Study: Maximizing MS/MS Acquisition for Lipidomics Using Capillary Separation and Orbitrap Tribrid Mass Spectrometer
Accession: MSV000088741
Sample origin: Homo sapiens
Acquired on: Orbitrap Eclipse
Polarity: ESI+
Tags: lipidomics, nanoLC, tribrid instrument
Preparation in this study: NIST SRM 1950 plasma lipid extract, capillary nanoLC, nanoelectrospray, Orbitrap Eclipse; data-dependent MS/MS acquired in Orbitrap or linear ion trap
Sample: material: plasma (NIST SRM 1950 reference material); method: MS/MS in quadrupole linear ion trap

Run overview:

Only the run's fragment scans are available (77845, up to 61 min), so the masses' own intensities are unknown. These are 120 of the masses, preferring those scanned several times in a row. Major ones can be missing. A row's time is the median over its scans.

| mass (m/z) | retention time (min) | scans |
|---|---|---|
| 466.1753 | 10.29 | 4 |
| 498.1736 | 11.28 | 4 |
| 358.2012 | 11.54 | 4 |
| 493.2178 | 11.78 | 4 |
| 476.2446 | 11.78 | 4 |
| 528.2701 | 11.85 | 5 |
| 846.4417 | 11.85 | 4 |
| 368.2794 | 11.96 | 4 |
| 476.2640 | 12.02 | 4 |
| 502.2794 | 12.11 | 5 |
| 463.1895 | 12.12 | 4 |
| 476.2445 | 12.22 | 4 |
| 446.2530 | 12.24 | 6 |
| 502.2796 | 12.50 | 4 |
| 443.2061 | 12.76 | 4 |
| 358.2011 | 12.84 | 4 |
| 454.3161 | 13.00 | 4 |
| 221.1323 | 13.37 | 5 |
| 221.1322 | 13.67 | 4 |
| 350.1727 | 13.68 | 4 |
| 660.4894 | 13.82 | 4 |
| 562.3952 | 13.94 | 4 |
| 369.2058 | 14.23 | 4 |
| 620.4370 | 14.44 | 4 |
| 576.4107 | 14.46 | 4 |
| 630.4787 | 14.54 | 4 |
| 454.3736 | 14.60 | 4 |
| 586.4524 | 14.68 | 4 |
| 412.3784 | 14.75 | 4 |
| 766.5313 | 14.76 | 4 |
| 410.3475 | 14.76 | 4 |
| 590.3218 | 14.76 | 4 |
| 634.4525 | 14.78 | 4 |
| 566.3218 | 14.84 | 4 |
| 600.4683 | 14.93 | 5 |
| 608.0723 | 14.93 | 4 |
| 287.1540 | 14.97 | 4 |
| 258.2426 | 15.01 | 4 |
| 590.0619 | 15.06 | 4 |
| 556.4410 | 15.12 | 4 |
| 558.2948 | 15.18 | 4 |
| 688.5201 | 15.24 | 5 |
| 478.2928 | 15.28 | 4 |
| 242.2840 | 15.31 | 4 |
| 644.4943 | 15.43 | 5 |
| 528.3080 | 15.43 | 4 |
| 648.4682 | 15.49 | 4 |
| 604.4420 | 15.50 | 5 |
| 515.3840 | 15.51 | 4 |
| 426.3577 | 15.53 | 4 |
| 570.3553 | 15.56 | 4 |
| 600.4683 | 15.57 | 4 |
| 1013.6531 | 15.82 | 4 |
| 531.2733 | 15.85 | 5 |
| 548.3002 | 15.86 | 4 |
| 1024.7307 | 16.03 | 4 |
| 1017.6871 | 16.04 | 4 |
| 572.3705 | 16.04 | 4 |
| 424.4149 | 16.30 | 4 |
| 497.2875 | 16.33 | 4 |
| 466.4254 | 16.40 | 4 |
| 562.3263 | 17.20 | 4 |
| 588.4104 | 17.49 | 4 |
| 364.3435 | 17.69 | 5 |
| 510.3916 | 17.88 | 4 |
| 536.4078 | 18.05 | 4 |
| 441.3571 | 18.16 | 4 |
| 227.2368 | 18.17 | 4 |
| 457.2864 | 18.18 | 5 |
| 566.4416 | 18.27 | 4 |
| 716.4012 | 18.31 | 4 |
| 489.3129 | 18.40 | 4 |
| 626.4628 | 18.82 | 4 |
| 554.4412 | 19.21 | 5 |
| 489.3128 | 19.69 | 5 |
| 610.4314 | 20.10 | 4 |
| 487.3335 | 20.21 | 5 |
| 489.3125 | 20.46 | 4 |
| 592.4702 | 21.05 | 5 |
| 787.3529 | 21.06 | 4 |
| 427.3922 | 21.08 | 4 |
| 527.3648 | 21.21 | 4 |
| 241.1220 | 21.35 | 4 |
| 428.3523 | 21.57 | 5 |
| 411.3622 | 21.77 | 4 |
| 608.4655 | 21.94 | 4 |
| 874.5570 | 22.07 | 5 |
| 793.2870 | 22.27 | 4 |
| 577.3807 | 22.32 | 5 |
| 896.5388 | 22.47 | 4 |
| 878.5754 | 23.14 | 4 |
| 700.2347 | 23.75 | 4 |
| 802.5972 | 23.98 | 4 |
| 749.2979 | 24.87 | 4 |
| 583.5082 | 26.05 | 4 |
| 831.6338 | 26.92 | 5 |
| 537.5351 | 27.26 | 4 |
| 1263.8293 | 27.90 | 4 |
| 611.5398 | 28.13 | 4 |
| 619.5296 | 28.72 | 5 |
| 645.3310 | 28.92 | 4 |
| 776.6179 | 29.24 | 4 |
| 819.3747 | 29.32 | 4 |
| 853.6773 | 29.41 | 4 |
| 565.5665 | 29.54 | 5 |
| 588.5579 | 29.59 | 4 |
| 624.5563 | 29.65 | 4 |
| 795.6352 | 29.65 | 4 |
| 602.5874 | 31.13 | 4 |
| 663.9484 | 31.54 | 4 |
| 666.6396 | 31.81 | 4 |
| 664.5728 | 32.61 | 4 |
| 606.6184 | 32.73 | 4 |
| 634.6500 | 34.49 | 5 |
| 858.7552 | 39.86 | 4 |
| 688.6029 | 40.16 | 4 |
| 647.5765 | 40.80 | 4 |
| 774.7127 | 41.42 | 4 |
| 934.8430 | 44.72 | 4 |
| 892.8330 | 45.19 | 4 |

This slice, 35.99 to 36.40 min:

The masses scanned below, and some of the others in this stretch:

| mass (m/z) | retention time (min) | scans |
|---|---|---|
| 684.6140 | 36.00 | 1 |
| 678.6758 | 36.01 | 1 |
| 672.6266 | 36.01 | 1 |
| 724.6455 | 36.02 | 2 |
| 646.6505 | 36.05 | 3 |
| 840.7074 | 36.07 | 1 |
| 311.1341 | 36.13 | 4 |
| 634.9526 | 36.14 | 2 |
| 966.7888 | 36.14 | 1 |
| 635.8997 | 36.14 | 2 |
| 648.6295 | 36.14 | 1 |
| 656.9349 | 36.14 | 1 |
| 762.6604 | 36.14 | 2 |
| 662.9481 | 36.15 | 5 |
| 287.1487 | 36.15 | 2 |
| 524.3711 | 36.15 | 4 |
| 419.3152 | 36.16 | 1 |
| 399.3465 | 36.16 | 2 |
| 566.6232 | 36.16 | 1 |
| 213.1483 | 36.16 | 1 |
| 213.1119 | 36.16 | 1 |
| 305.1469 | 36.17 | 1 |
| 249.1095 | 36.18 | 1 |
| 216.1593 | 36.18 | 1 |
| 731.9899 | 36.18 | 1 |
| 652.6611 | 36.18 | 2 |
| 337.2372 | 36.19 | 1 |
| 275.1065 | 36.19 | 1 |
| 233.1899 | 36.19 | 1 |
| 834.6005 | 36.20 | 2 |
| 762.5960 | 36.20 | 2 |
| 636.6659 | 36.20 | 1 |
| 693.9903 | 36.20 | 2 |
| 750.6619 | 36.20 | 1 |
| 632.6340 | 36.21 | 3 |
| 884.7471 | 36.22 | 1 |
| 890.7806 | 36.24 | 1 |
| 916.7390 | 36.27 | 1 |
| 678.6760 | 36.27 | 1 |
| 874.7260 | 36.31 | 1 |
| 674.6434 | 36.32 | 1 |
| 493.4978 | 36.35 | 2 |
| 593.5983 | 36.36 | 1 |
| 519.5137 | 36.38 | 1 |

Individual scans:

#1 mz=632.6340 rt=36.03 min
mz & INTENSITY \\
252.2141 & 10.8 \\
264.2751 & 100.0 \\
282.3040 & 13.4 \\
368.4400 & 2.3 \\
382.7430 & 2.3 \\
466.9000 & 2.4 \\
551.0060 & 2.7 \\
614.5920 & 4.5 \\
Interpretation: Ion formula C42H82NO2+; adduct and structure open. A better scan would help confirm this. Much of the strong signal is not assigned to this ion.

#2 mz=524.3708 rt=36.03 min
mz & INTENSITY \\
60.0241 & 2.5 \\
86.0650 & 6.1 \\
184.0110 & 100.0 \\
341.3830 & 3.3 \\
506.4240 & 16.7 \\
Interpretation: Ion formula C26H55NO7P+; adduct and structure open. A better scan would help confirm this. Much of the strong signal is not assigned to this ion.

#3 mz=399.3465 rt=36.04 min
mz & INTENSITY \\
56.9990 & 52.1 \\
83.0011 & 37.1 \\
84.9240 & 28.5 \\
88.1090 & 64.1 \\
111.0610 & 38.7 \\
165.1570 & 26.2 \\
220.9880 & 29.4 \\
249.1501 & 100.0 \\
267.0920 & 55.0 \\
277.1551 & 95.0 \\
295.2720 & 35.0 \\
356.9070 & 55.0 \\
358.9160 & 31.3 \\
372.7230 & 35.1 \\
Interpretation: Best ion formula, uncertain: C24H47O4+. A better scan would help confirm this. Much of the strong signal is not assigned to this ion.

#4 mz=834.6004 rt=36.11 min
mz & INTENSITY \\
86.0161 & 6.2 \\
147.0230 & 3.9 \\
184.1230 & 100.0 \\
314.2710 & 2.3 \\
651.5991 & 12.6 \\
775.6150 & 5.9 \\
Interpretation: Best ion formula, uncertain: C48H85NO8P+. A better scan would help confirm this.

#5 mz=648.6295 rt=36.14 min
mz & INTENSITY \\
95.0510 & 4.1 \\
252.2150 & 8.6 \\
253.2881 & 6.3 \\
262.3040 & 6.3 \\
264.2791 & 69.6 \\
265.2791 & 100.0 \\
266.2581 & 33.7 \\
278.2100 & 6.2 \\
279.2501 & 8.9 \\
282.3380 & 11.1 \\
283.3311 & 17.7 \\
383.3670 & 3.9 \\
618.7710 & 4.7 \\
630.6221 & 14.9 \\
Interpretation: Best ion formula, uncertain: C42H82NO3+.

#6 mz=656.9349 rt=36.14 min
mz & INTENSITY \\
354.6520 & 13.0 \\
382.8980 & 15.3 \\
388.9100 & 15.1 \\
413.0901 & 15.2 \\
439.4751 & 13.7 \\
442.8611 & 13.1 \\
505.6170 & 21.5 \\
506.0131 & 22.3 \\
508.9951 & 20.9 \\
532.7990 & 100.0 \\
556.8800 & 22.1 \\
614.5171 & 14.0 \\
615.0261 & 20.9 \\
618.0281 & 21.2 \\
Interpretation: Reads as inorganic or metal-containing ion. (p = 0.65)

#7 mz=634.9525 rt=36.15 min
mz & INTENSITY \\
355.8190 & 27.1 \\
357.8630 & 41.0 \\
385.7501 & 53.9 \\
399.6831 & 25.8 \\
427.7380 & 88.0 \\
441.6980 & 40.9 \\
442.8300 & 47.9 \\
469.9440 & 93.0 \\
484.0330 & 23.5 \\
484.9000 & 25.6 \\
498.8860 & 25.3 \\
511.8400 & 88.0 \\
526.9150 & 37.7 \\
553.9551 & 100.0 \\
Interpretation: Reads as inorganic or metal-containing ion. (p = 0.65)

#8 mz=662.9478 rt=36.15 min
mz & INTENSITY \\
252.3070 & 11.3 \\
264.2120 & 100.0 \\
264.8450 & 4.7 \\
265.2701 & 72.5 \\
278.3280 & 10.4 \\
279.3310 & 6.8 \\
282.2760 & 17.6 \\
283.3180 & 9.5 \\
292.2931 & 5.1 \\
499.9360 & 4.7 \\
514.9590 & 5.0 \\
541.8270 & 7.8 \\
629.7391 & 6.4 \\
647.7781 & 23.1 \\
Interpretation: Reads as inorganic or metal-containing ion. A better scan would help confirm this. (p = 0.70)

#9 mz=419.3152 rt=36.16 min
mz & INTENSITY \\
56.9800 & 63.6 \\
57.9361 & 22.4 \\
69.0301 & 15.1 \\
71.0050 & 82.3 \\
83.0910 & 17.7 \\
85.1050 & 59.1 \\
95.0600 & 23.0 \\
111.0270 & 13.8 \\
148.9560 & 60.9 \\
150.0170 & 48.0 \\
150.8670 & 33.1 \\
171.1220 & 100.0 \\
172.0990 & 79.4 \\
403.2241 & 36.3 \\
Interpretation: Best ion formula, uncertain: C26H43O4+. Much of the strong signal is not assigned to this ion.

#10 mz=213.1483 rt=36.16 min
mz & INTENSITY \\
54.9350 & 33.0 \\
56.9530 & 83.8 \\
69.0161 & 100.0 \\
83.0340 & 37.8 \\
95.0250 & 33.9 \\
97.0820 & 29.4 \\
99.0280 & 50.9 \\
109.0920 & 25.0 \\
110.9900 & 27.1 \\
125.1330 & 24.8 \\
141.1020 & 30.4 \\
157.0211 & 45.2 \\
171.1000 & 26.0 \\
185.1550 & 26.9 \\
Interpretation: Losses from the precursor: C3H6 to 171.1000.

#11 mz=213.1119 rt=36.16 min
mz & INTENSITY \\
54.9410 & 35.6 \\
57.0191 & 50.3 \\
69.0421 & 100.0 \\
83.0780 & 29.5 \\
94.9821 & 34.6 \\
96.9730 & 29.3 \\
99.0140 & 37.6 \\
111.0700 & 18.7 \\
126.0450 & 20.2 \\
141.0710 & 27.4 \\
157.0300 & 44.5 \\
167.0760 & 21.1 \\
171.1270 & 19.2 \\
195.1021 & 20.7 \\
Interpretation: Best ion formula, uncertain: C11H17O4+. Much of the strong signal is not assigned to this ion.

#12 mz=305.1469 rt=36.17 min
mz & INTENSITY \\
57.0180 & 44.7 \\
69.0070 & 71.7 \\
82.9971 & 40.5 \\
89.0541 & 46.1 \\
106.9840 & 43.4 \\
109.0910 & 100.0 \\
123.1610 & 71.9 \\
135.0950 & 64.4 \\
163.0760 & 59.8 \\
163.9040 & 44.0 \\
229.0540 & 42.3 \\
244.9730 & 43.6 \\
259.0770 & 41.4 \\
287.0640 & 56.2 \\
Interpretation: Best ion formula, uncertain: C14H22N2NaO4+. This ion alone may not settle the call. Much of the strong signal is not assigned to this ion.

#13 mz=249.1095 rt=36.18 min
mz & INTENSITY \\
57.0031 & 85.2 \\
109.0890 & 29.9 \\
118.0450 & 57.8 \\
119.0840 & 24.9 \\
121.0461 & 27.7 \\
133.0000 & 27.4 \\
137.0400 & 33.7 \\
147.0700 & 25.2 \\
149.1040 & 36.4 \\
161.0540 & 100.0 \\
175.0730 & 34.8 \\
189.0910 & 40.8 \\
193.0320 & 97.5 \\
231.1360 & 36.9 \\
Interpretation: Best ion formula, uncertain: C12H18NaO4+. This ion alone may not settle the call. Much of the strong signal is not assigned to this ion.

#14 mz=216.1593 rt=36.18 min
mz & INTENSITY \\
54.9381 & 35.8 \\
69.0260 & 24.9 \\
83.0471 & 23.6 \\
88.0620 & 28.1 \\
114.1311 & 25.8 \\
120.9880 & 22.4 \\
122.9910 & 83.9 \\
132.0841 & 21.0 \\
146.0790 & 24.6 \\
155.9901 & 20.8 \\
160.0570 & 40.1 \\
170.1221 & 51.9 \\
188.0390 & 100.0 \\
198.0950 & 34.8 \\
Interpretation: Likely formula C11H21NO3 ([M+H]+, ion C11H22NO3+). Much of the strong signal is not assigned to this ion.

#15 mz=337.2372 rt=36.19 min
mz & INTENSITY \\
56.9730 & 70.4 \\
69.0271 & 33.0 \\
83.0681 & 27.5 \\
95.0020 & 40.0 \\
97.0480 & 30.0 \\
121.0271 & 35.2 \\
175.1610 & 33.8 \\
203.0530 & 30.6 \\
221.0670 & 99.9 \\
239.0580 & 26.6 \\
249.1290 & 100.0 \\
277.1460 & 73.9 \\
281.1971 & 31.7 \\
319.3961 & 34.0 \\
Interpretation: Best ion formula, uncertain: C20H33O4+. Much of the strong signal is not assigned to this ion.

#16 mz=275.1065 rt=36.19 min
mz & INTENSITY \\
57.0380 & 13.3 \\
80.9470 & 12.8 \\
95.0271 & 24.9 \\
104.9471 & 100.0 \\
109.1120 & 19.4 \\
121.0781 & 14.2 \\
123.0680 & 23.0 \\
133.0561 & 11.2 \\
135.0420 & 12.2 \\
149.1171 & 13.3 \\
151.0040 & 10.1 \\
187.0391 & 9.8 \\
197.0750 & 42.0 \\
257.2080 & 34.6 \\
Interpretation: No annotation.

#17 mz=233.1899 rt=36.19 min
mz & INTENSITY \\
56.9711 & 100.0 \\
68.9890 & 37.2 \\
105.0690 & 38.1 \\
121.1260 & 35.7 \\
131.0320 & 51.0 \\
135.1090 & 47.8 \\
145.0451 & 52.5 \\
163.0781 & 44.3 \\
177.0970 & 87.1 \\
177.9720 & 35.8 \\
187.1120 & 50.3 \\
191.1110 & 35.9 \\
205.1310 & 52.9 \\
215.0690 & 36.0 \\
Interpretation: Not annotated.

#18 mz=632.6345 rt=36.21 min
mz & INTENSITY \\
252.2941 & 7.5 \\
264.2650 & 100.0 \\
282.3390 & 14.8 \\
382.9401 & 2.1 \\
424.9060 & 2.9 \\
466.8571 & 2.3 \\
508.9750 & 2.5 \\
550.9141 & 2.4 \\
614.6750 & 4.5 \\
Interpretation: Best ion formula, uncertain: C42H82NO2+. Much of the strong signal is not assigned to this ion.

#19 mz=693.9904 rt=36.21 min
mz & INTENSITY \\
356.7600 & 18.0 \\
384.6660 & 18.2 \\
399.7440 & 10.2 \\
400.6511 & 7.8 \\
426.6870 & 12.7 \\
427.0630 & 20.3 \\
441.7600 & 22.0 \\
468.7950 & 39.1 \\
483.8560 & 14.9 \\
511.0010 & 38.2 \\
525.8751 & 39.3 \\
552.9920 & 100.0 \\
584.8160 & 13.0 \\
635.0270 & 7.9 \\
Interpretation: Reads as inorganic or metal-containing ion. (p = 0.65)

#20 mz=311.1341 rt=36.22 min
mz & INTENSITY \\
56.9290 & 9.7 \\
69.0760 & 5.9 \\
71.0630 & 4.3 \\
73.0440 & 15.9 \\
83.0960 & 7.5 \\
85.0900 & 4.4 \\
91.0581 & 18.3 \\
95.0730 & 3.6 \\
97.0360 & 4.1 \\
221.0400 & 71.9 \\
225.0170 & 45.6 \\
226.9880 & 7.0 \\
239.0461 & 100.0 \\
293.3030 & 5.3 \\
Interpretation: Reads as siloxane background ion. A better scan would help confirm this. (p = 0.93)

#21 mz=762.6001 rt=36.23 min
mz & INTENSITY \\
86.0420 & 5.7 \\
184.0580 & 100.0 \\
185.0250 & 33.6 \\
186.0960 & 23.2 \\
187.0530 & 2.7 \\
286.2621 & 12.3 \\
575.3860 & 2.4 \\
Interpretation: Likely formula C42H85NO8P ([M]+, ion C42H85NO8P+).

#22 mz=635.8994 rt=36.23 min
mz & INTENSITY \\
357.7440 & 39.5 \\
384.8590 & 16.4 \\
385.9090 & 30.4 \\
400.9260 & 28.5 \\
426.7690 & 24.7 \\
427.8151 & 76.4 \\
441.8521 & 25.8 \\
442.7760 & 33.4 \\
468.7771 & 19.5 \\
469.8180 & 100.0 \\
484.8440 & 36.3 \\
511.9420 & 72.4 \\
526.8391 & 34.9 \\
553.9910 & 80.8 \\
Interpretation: Reads as inorganic or metal-containing ion. (p = 0.65)

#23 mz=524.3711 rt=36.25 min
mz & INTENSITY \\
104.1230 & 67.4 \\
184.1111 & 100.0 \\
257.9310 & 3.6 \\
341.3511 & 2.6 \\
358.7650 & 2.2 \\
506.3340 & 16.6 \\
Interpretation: Best ion formula, uncertain: C26H55NO7P+. (p = 0.85).
Peak assignments:
- 184.1111: C13H14N+

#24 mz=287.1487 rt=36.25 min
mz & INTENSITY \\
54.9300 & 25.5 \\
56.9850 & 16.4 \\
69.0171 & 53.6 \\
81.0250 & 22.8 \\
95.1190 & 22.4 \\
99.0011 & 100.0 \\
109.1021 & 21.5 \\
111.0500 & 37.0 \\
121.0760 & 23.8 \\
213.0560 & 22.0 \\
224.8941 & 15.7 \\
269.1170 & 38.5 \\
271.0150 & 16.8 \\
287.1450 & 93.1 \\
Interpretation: Unknown.

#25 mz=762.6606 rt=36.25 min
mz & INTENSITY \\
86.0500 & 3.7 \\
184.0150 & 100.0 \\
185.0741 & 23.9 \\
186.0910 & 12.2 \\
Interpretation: Best ion formula, uncertain: C47H88NO6+.

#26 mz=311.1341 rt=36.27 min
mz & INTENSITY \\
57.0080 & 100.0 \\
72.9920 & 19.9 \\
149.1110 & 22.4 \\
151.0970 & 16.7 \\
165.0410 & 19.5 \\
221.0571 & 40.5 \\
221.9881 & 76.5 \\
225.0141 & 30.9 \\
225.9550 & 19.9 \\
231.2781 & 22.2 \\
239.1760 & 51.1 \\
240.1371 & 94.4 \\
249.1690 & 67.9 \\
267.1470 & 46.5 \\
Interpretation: Reads as siloxane background ion. A better scan would help confirm this. (p = 0.93)

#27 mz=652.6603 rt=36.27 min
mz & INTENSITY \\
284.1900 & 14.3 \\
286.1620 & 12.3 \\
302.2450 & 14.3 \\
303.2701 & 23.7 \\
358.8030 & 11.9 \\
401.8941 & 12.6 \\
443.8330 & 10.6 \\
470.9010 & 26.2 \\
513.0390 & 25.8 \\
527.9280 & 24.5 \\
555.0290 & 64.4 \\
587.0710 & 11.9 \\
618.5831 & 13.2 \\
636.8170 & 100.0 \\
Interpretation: Best ion formula, uncertain: C42H86NO3+. A better scan would help confirm this. Much of the strong signal is not assigned to this ion.

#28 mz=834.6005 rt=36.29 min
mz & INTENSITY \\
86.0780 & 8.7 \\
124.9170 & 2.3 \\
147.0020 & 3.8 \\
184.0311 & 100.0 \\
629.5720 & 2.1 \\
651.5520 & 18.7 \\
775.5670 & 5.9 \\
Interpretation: Likely the lipid PC 40:6 (C48H84NO8P, [M+H]+). A better scan would help confirm this. (p = 0.70)

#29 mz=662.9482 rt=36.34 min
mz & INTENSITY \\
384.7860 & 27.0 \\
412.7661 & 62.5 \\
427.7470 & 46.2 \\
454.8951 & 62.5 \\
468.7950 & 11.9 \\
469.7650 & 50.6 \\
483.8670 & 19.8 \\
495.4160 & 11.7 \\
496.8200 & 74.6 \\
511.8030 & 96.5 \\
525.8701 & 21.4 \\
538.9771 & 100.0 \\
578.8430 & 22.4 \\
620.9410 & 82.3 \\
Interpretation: Reads as inorganic or metal-containing ion. (p = 0.65)

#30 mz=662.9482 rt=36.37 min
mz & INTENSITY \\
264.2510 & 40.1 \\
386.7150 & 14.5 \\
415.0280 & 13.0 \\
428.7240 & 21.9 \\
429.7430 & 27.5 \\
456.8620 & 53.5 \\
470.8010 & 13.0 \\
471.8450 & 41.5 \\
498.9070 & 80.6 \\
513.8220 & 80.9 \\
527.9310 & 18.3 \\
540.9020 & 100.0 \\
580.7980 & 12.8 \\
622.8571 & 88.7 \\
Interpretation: Reads as inorganic or metal-containing ion. (p = 0.65)

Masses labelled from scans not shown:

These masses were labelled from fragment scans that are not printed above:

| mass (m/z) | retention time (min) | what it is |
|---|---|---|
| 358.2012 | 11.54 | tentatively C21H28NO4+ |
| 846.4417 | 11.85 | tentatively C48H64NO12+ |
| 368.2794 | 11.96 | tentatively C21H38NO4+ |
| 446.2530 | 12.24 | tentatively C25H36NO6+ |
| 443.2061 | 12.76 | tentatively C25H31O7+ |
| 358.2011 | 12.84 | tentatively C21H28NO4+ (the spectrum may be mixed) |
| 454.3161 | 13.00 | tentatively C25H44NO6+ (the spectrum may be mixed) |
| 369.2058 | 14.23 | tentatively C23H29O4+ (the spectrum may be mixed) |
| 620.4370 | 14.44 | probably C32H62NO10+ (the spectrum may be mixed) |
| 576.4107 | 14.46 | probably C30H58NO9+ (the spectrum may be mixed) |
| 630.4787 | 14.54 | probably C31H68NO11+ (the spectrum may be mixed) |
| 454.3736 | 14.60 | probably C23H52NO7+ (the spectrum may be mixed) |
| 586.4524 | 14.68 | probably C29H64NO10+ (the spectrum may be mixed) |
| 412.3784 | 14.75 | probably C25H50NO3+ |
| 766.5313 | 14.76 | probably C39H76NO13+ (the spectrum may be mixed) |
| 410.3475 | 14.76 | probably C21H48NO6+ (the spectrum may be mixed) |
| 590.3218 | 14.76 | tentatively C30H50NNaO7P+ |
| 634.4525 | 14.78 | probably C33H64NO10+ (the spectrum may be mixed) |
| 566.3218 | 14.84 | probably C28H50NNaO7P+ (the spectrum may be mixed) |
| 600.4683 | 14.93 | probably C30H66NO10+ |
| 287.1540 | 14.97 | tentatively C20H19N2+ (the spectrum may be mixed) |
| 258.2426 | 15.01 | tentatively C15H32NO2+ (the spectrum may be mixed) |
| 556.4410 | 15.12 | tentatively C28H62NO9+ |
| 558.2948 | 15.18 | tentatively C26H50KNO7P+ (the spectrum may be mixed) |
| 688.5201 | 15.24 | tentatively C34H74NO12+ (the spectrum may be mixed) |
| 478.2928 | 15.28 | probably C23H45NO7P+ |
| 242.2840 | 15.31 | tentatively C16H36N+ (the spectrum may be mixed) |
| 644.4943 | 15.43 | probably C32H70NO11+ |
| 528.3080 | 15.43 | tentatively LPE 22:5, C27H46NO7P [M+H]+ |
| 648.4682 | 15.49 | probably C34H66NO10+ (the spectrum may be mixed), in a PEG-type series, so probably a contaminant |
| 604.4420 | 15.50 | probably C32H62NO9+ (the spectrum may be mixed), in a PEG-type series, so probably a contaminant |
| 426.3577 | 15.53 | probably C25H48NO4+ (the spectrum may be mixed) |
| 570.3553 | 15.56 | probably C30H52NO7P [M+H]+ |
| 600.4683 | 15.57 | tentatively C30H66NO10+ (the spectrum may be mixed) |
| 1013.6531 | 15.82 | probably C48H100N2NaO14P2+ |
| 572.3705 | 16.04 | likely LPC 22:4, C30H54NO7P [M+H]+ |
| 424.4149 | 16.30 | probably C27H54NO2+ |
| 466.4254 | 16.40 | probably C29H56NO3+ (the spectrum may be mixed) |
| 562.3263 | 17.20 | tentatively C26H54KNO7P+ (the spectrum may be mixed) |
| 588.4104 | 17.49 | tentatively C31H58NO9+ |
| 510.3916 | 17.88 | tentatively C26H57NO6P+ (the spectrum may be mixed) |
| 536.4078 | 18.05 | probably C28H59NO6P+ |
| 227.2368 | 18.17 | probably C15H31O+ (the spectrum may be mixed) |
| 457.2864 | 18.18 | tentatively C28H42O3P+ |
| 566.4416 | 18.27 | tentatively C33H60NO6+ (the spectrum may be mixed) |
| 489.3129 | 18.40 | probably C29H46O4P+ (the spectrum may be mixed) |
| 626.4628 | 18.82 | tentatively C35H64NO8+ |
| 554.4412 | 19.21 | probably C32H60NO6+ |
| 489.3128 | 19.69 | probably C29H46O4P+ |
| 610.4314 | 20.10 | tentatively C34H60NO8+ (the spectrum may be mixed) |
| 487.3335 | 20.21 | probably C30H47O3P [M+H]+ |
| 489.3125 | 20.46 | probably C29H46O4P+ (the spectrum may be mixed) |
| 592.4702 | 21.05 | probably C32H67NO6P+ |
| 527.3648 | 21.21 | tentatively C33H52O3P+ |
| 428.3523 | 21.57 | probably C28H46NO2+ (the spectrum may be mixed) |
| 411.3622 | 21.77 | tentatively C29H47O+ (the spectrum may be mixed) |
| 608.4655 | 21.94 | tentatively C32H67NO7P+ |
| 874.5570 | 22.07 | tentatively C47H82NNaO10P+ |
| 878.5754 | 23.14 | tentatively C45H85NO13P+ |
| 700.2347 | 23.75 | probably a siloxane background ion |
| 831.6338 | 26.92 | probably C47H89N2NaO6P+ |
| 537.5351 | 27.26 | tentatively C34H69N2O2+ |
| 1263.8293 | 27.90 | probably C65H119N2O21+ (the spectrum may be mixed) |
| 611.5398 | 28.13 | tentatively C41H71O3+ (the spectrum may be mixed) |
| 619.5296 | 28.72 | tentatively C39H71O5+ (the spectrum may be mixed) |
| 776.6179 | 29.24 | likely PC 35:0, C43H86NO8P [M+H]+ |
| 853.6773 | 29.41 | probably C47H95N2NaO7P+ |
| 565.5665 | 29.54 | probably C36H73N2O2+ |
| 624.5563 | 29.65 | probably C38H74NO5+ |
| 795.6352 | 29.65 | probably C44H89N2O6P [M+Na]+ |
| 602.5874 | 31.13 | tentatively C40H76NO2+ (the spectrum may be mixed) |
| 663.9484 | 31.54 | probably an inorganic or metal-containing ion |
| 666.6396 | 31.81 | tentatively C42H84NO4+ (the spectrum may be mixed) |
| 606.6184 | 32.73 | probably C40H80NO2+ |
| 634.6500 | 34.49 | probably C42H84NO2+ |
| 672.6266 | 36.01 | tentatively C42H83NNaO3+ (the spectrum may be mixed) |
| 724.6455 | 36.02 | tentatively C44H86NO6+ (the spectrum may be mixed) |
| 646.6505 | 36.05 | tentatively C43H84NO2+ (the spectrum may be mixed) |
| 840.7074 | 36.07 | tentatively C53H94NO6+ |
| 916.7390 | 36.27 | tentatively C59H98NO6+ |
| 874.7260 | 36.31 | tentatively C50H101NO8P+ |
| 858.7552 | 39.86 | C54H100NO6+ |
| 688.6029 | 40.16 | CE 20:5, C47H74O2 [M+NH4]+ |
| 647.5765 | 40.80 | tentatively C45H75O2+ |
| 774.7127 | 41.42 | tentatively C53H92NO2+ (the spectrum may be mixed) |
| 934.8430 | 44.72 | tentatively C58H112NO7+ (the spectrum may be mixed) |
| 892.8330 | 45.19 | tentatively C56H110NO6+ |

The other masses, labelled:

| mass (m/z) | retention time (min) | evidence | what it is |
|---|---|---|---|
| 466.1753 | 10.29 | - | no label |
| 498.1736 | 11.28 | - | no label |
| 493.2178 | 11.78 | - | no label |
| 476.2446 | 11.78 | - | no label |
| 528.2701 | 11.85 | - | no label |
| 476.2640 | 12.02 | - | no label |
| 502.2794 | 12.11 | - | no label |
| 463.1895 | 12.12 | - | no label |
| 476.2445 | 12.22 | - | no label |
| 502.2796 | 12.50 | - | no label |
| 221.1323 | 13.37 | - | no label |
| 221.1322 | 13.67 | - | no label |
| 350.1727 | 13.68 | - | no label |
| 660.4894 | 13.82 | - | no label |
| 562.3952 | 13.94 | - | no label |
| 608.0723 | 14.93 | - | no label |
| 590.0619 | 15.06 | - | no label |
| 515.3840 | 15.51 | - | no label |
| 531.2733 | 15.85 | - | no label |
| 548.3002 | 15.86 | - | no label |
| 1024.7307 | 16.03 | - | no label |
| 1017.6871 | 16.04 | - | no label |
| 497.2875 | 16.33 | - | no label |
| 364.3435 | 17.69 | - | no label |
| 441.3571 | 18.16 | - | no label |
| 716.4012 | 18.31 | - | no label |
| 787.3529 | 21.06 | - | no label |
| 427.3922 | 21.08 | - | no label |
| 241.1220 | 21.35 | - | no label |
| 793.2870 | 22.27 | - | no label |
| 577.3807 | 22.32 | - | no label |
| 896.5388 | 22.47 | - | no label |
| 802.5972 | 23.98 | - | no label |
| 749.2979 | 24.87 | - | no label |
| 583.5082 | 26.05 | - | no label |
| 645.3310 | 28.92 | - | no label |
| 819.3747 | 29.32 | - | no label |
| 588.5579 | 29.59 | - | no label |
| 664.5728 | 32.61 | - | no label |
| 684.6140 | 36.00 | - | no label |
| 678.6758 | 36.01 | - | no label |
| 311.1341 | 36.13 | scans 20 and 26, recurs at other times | probably a siloxane background ion (perhaps background, or a peak's tail) |
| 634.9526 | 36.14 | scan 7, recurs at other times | probably an inorganic or metal-containing ion (perhaps background, or a peak's tail) |
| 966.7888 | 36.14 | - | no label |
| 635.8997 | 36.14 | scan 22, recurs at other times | probably an inorganic or metal-containing ion (perhaps background, or a peak's tail) |
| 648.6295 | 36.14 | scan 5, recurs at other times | tentatively C42H82NO3+ (perhaps background, or a peak's tail) |
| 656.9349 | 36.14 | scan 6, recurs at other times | probably an inorganic or metal-containing ion (perhaps background, or a peak's tail) |
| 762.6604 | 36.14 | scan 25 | tentatively C47H88NO6+ |
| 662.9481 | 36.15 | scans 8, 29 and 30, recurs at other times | probably an inorganic or metal-containing ion (perhaps background, or a peak's tail) |
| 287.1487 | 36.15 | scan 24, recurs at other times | no label (perhaps background, or a peak's tail) |
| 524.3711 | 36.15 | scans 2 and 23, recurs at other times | probably C26H55NO7P+ (the spectrum may be mixed) (perhaps background, or a peak's tail) |
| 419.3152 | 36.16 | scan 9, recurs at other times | tentatively C26H43O4+ (the spectrum may be mixed) (perhaps background, or a peak's tail) |
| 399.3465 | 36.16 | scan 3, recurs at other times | tentatively C24H47O4+ (the spectrum may be mixed) (perhaps background, or a peak's tail) |
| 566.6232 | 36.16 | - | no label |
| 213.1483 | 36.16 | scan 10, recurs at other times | no label (perhaps background, or a peak's tail) |
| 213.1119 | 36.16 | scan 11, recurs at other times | tentatively C11H17O4+ (the spectrum may be mixed) (perhaps background, or a peak's tail) |
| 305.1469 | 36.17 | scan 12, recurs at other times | tentatively C14H22N2NaO4+ (the spectrum may be mixed) (perhaps background, or a peak's tail) |
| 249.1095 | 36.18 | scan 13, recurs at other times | tentatively C12H18NaO4+ (the spectrum may be mixed) (perhaps background, or a peak's tail) |
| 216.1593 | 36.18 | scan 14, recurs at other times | probably C11H21NO3 [M+H]+ (the spectrum may be mixed) (perhaps background, or a peak's tail) |
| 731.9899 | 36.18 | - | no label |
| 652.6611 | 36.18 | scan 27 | tentatively C42H86NO3+ (the spectrum may be mixed) |
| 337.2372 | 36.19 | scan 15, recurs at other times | tentatively C20H33O4+ (the spectrum may be mixed) (perhaps background, or a peak's tail) |
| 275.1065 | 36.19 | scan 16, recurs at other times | no label (perhaps background, or a peak's tail) |
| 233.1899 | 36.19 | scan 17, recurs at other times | no label (perhaps background, or a peak's tail) |
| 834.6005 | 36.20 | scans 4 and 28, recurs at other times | likely PC 40:6, C48H84NO8P [M+H]+ (perhaps background, or a peak's tail) |
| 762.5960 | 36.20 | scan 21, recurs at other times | probably C42H85NO8P [M]+ (perhaps background, or a peak's tail) |
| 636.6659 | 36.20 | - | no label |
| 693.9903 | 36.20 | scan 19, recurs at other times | probably an inorganic or metal-containing ion (perhaps background, or a peak's tail) |
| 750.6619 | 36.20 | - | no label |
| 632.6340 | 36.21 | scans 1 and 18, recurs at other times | probably C42H82NO2+ (the spectrum may be mixed) (perhaps background, or a peak's tail) |
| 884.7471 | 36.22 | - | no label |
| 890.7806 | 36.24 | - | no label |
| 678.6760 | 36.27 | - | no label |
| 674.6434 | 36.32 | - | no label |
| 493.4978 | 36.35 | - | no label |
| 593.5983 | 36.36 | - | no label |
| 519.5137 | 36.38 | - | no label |